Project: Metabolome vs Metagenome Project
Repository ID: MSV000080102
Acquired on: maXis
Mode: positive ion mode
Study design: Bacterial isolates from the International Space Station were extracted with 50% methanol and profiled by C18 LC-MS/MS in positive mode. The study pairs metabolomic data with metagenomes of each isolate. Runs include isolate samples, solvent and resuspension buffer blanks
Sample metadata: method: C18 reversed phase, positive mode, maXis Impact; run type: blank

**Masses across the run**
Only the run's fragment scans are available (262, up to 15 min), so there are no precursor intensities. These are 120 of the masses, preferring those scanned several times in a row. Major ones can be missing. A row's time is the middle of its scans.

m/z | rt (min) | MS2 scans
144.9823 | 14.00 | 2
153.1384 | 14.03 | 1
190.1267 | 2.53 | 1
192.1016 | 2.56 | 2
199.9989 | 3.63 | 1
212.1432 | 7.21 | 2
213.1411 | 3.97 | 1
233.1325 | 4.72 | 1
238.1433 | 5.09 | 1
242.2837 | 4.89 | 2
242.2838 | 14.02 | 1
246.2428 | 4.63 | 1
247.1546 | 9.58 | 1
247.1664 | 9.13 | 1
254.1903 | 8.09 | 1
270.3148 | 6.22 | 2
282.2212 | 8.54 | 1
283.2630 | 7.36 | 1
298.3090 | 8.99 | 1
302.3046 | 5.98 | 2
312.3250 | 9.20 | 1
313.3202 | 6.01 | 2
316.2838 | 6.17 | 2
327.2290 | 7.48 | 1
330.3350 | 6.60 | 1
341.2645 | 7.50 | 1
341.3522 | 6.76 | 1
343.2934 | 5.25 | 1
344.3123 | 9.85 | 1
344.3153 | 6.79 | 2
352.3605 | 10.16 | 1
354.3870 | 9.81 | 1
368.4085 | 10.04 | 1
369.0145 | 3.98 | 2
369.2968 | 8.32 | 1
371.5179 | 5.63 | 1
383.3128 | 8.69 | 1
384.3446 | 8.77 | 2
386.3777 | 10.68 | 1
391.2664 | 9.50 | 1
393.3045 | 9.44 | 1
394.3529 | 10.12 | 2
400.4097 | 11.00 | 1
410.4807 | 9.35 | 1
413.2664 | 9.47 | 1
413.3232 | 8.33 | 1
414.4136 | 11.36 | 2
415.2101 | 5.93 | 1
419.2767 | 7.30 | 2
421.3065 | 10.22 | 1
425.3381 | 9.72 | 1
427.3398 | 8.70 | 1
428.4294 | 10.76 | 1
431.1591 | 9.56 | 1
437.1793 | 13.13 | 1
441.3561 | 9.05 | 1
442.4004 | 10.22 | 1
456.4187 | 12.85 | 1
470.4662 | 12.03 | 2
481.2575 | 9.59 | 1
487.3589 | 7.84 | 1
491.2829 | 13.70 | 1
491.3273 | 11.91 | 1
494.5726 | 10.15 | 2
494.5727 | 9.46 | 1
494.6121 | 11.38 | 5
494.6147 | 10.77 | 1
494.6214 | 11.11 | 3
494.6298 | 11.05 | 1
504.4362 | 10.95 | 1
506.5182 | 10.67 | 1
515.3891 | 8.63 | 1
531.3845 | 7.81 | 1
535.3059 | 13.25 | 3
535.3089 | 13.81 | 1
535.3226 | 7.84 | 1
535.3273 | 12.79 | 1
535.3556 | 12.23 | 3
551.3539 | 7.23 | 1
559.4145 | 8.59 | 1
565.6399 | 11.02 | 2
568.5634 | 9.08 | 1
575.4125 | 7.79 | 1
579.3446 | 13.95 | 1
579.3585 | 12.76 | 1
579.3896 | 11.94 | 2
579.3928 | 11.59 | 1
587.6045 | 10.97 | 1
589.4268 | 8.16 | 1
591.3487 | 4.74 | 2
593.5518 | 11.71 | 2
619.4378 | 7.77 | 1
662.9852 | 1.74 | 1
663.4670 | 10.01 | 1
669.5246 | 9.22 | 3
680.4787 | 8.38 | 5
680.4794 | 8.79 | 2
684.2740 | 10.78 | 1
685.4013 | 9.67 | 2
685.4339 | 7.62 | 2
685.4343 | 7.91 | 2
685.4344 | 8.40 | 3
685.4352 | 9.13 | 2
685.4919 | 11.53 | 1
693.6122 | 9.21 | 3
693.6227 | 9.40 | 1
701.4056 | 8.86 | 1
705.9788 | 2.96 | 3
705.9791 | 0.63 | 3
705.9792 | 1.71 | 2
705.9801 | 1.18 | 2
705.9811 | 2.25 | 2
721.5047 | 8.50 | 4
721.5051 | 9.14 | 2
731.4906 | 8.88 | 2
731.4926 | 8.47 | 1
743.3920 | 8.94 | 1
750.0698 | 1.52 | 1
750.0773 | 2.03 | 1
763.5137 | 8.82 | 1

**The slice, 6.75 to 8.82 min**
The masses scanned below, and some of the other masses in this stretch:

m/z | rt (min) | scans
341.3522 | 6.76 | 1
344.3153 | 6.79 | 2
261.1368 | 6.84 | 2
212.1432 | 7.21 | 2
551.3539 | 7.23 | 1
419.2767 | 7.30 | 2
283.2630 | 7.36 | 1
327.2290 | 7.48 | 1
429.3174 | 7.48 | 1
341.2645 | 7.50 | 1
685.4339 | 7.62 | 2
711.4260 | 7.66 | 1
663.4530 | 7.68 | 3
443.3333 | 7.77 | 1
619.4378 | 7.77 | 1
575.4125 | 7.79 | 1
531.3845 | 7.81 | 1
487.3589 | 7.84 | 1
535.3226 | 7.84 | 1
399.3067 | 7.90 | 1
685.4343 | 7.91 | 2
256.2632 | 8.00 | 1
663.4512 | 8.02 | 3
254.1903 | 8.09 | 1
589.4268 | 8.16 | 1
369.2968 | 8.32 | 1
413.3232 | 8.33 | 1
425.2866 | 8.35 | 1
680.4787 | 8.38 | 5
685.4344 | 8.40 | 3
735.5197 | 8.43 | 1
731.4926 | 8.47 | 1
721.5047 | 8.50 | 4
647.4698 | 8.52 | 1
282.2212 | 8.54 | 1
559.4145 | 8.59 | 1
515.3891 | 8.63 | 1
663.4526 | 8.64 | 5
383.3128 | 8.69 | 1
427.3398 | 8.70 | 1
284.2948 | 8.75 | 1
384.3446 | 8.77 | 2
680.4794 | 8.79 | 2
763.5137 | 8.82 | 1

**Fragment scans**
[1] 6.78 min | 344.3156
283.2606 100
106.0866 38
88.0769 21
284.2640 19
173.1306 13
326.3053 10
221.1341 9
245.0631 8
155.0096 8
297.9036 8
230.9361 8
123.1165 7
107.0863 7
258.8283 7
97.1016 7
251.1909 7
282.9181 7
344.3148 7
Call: Ion C20H42NO3+, likely [M+H]+ of C20H41NO3; structure open.

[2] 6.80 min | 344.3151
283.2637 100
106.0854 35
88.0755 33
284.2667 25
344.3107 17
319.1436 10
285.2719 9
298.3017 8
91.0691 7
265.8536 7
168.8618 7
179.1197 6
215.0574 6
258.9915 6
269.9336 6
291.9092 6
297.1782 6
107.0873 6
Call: Ion C20H42NO3+, likely [M+H]+ of C20H41NO3; structure open. (p = 0.96). Class: Fatty Acyls.
Peak formulas, by exact mass: 88.0755 = C4H10NO+ | 106.0854 = C4H12NO2+ | 283.2637 = C18H35O2+
Structure candidates for C20H41NO3 [M+H]+, most likely first: N,N-bis(2-hydroxyethyl)hexadecanamide, CCCCCCCCCCCCCCCC(=O)N(CCO)CCO 0.43 | none of these 0.57

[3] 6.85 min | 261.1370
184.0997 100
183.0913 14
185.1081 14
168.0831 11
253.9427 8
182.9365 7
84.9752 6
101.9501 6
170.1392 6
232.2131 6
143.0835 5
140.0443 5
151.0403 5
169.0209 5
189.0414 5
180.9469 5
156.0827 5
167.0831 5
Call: Ranked ion formulas (unconfirmed): C18H17N2+, score 0.12.

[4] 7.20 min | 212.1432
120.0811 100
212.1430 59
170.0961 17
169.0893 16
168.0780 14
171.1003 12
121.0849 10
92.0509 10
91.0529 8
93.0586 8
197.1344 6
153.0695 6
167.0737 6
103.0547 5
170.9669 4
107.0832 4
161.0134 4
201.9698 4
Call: Ion C15H18N+, likely [M+H]+ of C15H17N; structure open. (p = 0.90).
Peak formulas, by exact mass: 103.0547 = C8H7+ | 120.0811 = C8H10N+ | 153.0695 = C12H9+ | 169.0893 = C12H11N+• | 170.0961 = C12H12N+ | 212.1430 = C15H18N+ precursor
Structure candidates for C15H17N [M+H]+, most likely first: N-phenyl-4-propan-2-ylaniline, CC(C)c1ccc(Nc2ccccc2)cc1 0.15 | none of these 0.85

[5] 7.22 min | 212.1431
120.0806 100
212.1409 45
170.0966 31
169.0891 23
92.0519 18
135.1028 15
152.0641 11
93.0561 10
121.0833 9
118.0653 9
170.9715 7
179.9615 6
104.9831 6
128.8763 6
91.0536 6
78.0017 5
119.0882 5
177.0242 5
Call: Ion C15H18N+, likely [M+H]+ of C15H17N; structure open. (p = 0.97).
Peak formulas, by exact mass: 91.0536 = C7H7+ | 118.0653 = C8H8N+ | 120.0806 = C8H10N+ | 169.0891 = C12H11N+• | 170.0966 = C12H12N+ | 212.1409 = C15H18N+ precursor
Structure candidates for C15H17N [M+H]+, most likely first: N-phenyl-4-propan-2-ylaniline, CC(C)c1ccc(Nc2ccccc2)cc1 0.20 | none of these 0.80

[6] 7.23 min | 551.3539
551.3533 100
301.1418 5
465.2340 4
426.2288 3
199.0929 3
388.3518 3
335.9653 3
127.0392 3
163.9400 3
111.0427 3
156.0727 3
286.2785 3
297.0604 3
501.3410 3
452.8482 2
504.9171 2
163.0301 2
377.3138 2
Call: Ion formula probably C29H52NaO8+. This ion alone may not settle the call.

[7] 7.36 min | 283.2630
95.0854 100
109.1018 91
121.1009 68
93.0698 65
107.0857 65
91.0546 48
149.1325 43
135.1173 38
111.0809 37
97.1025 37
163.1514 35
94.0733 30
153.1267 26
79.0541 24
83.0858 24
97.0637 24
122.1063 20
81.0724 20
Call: Ion C18H35O2+, likely [M+H]+ of C18H34O2; structure open. (p = 0.84).
Peak formulas, by exact mass: 79.0541 = C6H7+ | 83.0858 = C6H11+ | 91.0546 = C7H7+ | 93.0698 = C7H9+ | 95.0854 = C7H11+ | 97.0637 = C6H9O+ | 107.0857 = C8H11+ | 109.1018 = C8H13+ | 111.0809 = C7H11O+ | 121.1009 = C9H13+ | 135.1173 = C10H15+ | 149.1325 = C11H17+ | 153.1267 = C10H17O+

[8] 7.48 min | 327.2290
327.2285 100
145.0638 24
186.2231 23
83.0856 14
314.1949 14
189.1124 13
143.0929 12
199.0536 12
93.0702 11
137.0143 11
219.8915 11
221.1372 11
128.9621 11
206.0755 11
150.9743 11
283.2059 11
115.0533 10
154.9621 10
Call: Ion formula probably C20H32NaO2+.

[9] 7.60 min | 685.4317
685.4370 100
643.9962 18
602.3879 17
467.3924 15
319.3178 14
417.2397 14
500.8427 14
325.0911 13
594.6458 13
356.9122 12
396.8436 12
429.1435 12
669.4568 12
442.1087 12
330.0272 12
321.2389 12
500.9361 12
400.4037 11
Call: Ion formula probably C42H63NaO4P+. This ion alone may not settle the call. Much of the strong signal is not assigned to this ion.

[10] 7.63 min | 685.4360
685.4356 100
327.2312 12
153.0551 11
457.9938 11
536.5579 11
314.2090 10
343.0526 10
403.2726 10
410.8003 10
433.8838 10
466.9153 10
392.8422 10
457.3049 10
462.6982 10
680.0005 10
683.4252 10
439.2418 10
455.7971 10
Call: The ion is C42H63NaO4P+. This ion alone may not settle the call.

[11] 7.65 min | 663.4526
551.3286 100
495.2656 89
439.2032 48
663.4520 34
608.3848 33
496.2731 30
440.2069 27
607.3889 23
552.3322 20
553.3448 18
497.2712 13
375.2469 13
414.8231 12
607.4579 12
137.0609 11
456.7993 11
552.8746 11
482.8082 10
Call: [M+H]+ of C42H63O4P; a weak lead is Tris(2,4-di-tert-butylphenyl)phosphate, CC(C)(C)c1ccc(OP(=O)(Oc2ccc(C(C)(C)C)cc2C(C)(C)C)Oc2ccc(C(C)(C)C)cc2C(C)(C)C)c(C(C)(C)C)c1 or something close to it. (p = 0.58). Class: Organic phosphoric acids and derivatives.
Peak formulas, by exact mass: 439.2032 = C26H32O4P+ | 495.2656 = C30H40O4P+ | 496.2731 = C30H41O4P+• | 551.3286 = C34H48O4P+ | 553.3448 = C34H50O4P+ | 607.3889 = C38H56O4P+ | 663.4520 = C42H64O4P+ precursor
Structure candidates for C42H63O4P [M+H]+, most likely first: Tris(2,4-di-tert-butylphenyl)phosphate, CC(C)(C)c1ccc(OP(=O)(Oc2ccc(C(C)(C)C)cc2C(C)(C)C)Oc2ccc(C(C)(C)C)cc2C(C)(C)C)c(C(C)(C)C)c1 0.43 | none of these 0.57

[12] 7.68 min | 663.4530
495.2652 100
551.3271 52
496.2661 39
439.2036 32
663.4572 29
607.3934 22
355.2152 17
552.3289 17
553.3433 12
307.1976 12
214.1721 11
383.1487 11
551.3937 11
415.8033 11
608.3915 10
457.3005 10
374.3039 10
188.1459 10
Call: [M+H]+ of C42H63O4P; probably Tris(2,4-di-tert-butylphenyl)phosphate, CC(C)(C)c1ccc(OP(=O)(Oc2ccc(C(C)(C)C)cc2C(C)(C)C)Oc2ccc(C(C)(C)C)cc2C(C)(C)C)c(C(C)(C)C)c1 or a near isomer. (p = 0.75). Class: Organic phosphoric acids and derivatives.
Peak formulas, by exact mass: 214.1721 = C16H22+• | 439.2036 = C26H32O4P+ | 495.2652 = C30H40O4P+ | 551.3271 = C34H48O4P+ | 553.3433 = C34H50O4P+ | 607.3934 = C38H56O4P+ | 663.4572 = C42H64O4P+ precursor
Structure candidates for C42H63O4P [M+H]+, most likely first: Tris(2,4-di-tert-butylphenyl)phosphate, CC(C)(C)c1ccc(OP(=O)(Oc2ccc(C(C)(C)C)cc2C(C)(C)C)Oc2ccc(C(C)(C)C)cc2C(C)(C)C)c(C(C)(C)C)c1 0.43 | tris(2,6-ditert-butylphenyl) phosphate, CC(C)(C)c1cccc(C(C)(C)C)c1OP(=O)(Oc1c(C(C)(C)C)cccc1C(C)(C)C)Oc1c(C(C)(C)C)cccc1C(C)(C)C 0.06 | none of these 0.51

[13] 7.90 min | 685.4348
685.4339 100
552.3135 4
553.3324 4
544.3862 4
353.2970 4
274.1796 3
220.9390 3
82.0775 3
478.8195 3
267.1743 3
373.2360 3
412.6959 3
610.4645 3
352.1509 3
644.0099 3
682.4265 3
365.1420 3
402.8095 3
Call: Ion formula probably C42H63NaO4P+. This ion alone may not settle the call.

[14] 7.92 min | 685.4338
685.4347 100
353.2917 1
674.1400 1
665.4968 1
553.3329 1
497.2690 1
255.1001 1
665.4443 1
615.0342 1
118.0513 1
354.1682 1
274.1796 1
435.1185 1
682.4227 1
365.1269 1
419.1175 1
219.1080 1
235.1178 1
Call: The ion is C42H63NaO4P+. This ion alone may not settle the call.

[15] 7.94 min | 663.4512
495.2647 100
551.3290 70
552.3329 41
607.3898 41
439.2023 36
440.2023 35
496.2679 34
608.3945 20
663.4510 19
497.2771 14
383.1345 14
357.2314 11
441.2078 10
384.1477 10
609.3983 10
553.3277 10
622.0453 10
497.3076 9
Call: [M+H]+ of C42H63O4P, probably Tris(2,4-di-tert-butylphenyl)phosphate, CC(C)(C)c1ccc(OP(=O)(Oc2ccc(C(C)(C)C)cc2C(C)(C)C)Oc2ccc(C(C)(C)C)cc2C(C)(C)C)c(C(C)(C)C)c1. (p = 0.80). Class: Organic phosphoric acids and derivatives.
Peak formulas, by exact mass: 384.1477 = C22H25O4P+• | 439.2023 = C26H32O4P+ | 495.2647 = C30H40O4P+ | 551.3290 = C34H48O4P+ | 552.3329 = C34H49O4P+• | 607.3898 = C38H56O4P+ | 663.4510 = C42H64O4P+ precursor
Structure candidates for C42H63O4P [M+H]+, most likely first: Tris(2,4-di-tert-butylphenyl)phosphate, CC(C)(C)c1ccc(OP(=O)(Oc2ccc(C(C)(C)C)cc2C(C)(C)C)Oc2ccc(C(C)(C)C)cc2C(C)(C)C)c(C(C)(C)C)c1 0.80 | none of these 0.20

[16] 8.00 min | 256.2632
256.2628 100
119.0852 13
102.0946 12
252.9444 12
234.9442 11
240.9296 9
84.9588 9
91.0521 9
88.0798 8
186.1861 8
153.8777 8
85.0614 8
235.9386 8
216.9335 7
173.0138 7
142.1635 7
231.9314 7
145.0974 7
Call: Ion formula probably C16H34NO+.

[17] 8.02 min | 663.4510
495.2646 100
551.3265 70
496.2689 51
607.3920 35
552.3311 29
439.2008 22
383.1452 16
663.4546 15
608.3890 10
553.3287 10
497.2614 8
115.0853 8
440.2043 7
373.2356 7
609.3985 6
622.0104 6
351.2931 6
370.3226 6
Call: [M+H]+ of C42H63O4P, probably Tris(2,4-di-tert-butylphenyl)phosphate, CC(C)(C)c1ccc(OP(=O)(Oc2ccc(C(C)(C)C)cc2C(C)(C)C)Oc2ccc(C(C)(C)C)cc2C(C)(C)C)c(C(C)(C)C)c1. (p = 0.81). Class: Organic phosphoric acids and derivatives.
Peak formulas, by exact mass: 439.2008 = C26H32O4P+ | 495.2646 = C30H40O4P+ | 551.3265 = C34H48O4P+ | 607.3920 = C38H56O4P+ | 663.4546 = C42H64O4P+ precursor
Structure candidates for C42H63O4P [M+H]+, most likely first: Tris(2,4-di-tert-butylphenyl)phosphate, CC(C)(C)c1ccc(OP(=O)(Oc2ccc(C(C)(C)C)cc2C(C)(C)C)Oc2ccc(C(C)(C)C)cc2C(C)(C)C)c(C(C)(C)C)c1 0.81 | none of these 0.19

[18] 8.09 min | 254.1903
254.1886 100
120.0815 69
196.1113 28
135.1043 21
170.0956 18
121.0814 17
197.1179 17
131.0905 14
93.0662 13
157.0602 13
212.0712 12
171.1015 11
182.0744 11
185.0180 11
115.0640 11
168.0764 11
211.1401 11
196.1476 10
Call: Ion formula probably C18H24N+.

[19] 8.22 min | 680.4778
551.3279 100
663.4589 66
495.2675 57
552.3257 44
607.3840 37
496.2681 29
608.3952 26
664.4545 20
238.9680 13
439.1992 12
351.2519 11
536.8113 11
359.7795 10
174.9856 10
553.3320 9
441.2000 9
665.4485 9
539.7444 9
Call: Ion formula probably C42H67NO4P+. (p = 0.63).
Peak formulas, by exact mass: 495.2675 = C30H40O4P+ | 551.3279 = C34H48O4P+ | 552.3257 = C33H47NO4P+ | 608.3952 = C38H57O4P+•

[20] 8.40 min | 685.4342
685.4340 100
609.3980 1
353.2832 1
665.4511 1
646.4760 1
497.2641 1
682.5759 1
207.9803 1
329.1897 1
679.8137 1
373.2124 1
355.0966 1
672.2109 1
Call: Ion formula probably C42H63NaO4P+. This ion alone may not settle the call.

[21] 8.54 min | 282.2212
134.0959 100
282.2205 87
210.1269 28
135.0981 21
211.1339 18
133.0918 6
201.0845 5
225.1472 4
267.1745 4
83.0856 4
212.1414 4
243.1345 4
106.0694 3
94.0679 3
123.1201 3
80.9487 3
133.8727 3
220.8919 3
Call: Ion C20H28N+, likely [M+H]+ of C20H27N; structure open. A better scan would help confirm this. (p = 0.80).
Peak formulas, by exact mass: 134.0959 = C9H12N+ | 210.1269 = C15H16N+ | 282.2205 = C20H28N+ precursor
Structure candidates for C20H27N [M+H]+, most likely first: Alverine, CCN(CCCc1ccccc1)CCCc1ccccc1 0.08 | DBDPA, CC(C)(C)c1ccc(Nc2ccc(C(C)(C)C)cc2)cc1 0.03 | none of these 0.89

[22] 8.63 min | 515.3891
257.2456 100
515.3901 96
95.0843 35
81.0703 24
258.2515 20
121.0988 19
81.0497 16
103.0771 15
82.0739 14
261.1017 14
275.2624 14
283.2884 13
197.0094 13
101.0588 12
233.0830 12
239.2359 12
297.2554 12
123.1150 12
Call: Fragments with one fitting formula: 81.0703 C6H9+.

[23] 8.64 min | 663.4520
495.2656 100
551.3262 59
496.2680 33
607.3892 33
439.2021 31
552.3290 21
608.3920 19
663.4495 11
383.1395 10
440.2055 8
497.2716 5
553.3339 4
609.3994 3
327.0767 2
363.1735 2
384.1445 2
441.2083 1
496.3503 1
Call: [M+H]+, C42H63O4P, CC(C)(C)c1ccc(OP(=O)(Oc2ccc(C(C)(C)C)cc2C(C)(C)C)Oc2ccc(C(C)(C)C)cc2C(C)(C)C)c(C(C)(C)C)c1, Tris(2,4-di-tert-butylphenyl)phosphate [level 2]. Belongs to Organic acids and derivatives / Organic phosphoric acids and derivatives.
Peak formulas, by exact mass: 327.0767 = C18H16O4P+ | 383.1395 = C22H24O4P+ | 439.2021 = C26H32O4P+ | 495.2656 = C30H40O4P+ | 551.3262 = C34H48O4P+ | 607.3892 = C38H56O4P+

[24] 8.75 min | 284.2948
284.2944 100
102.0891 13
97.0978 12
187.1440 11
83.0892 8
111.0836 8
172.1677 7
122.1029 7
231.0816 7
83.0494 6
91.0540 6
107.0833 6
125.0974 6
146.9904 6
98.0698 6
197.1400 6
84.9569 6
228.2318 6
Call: Ion formula probably C18H38NO+.

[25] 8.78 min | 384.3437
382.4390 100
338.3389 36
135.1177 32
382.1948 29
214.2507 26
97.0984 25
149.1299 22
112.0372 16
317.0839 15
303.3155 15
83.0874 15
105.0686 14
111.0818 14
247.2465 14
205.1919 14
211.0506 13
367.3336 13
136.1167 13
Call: Neutral losses: CH2O2 to 338.3389. Fragments with one fitting formula: 135.1177 C10H15+.

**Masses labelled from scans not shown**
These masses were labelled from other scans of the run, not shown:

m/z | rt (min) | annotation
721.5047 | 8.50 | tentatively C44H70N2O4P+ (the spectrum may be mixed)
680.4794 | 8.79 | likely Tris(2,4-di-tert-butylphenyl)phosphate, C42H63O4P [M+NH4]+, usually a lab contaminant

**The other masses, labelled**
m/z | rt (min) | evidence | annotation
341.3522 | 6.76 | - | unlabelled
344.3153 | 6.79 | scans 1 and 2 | probably C20H41NO3 [M+H]+
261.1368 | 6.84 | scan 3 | unlabelled
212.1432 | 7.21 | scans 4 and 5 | probably C15H17N [M+H]+
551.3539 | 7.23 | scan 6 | tentatively C29H52NaO8+
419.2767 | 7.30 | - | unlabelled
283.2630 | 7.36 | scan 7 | probably C18H34O2 [M+H]+
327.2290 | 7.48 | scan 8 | tentatively C20H32NaO2+
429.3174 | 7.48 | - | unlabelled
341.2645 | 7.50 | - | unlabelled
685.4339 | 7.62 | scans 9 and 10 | tentatively C42H63NaO4P+ (the spectrum may be mixed)
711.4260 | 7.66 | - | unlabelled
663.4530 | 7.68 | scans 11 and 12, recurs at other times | likely Tris(2,4-di-tert-butylphenyl)phosphate or an isomer, C42H63O4P [M+H]+, usually a lab contaminant (perhaps background, or a peak's tail)
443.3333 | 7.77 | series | likely a PEG-type polymer or detergent, in a series 44.026 Da apart in neutral mass
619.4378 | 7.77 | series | likely a PEG-type polymer or detergent, in a series 44.026 Da apart in neutral mass
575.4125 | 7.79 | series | likely a PEG-type polymer or detergent, in a series 44.026 Da apart in neutral mass
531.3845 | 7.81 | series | likely a PEG-type polymer or detergent, in a series 44.026 Da apart in neutral mass
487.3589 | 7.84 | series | likely a PEG-type polymer or detergent, in a series 44.026 Da apart in neutral mass
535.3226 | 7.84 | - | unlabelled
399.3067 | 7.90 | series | likely a PEG-type polymer or detergent, in a series 44.026 Da apart in neutral mass
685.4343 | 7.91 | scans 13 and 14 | tentatively C42H63NaO4P+
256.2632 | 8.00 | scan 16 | tentatively C16H34NO+
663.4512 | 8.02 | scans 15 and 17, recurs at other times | likely Tris(2,4-di-tert-butylphenyl)phosphate, C42H63O4P [M+H]+, usually a lab contaminant (perhaps background, or a peak's tail)
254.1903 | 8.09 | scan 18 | tentatively C18H24N+
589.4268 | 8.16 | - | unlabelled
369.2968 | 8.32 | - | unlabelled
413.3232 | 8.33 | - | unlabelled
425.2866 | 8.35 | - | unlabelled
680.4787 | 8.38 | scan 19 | tentatively C42H67NO4P+
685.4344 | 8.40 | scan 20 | tentatively C42H63NaO4P+
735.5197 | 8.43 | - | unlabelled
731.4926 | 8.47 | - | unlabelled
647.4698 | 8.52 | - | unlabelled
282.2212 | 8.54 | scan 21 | probably C20H27N [M+H]+
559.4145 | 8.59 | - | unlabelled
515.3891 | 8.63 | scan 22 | unlabelled
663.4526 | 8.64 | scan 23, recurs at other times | putatively Tris(2,4-di-tert-butylphenyl)phosphate, C42H63O4P [M+H]+, usually a lab contaminant (perhaps background, or a peak's tail)
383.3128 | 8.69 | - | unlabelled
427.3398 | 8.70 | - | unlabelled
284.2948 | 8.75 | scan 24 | tentatively C18H38NO+
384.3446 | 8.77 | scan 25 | unlabelled
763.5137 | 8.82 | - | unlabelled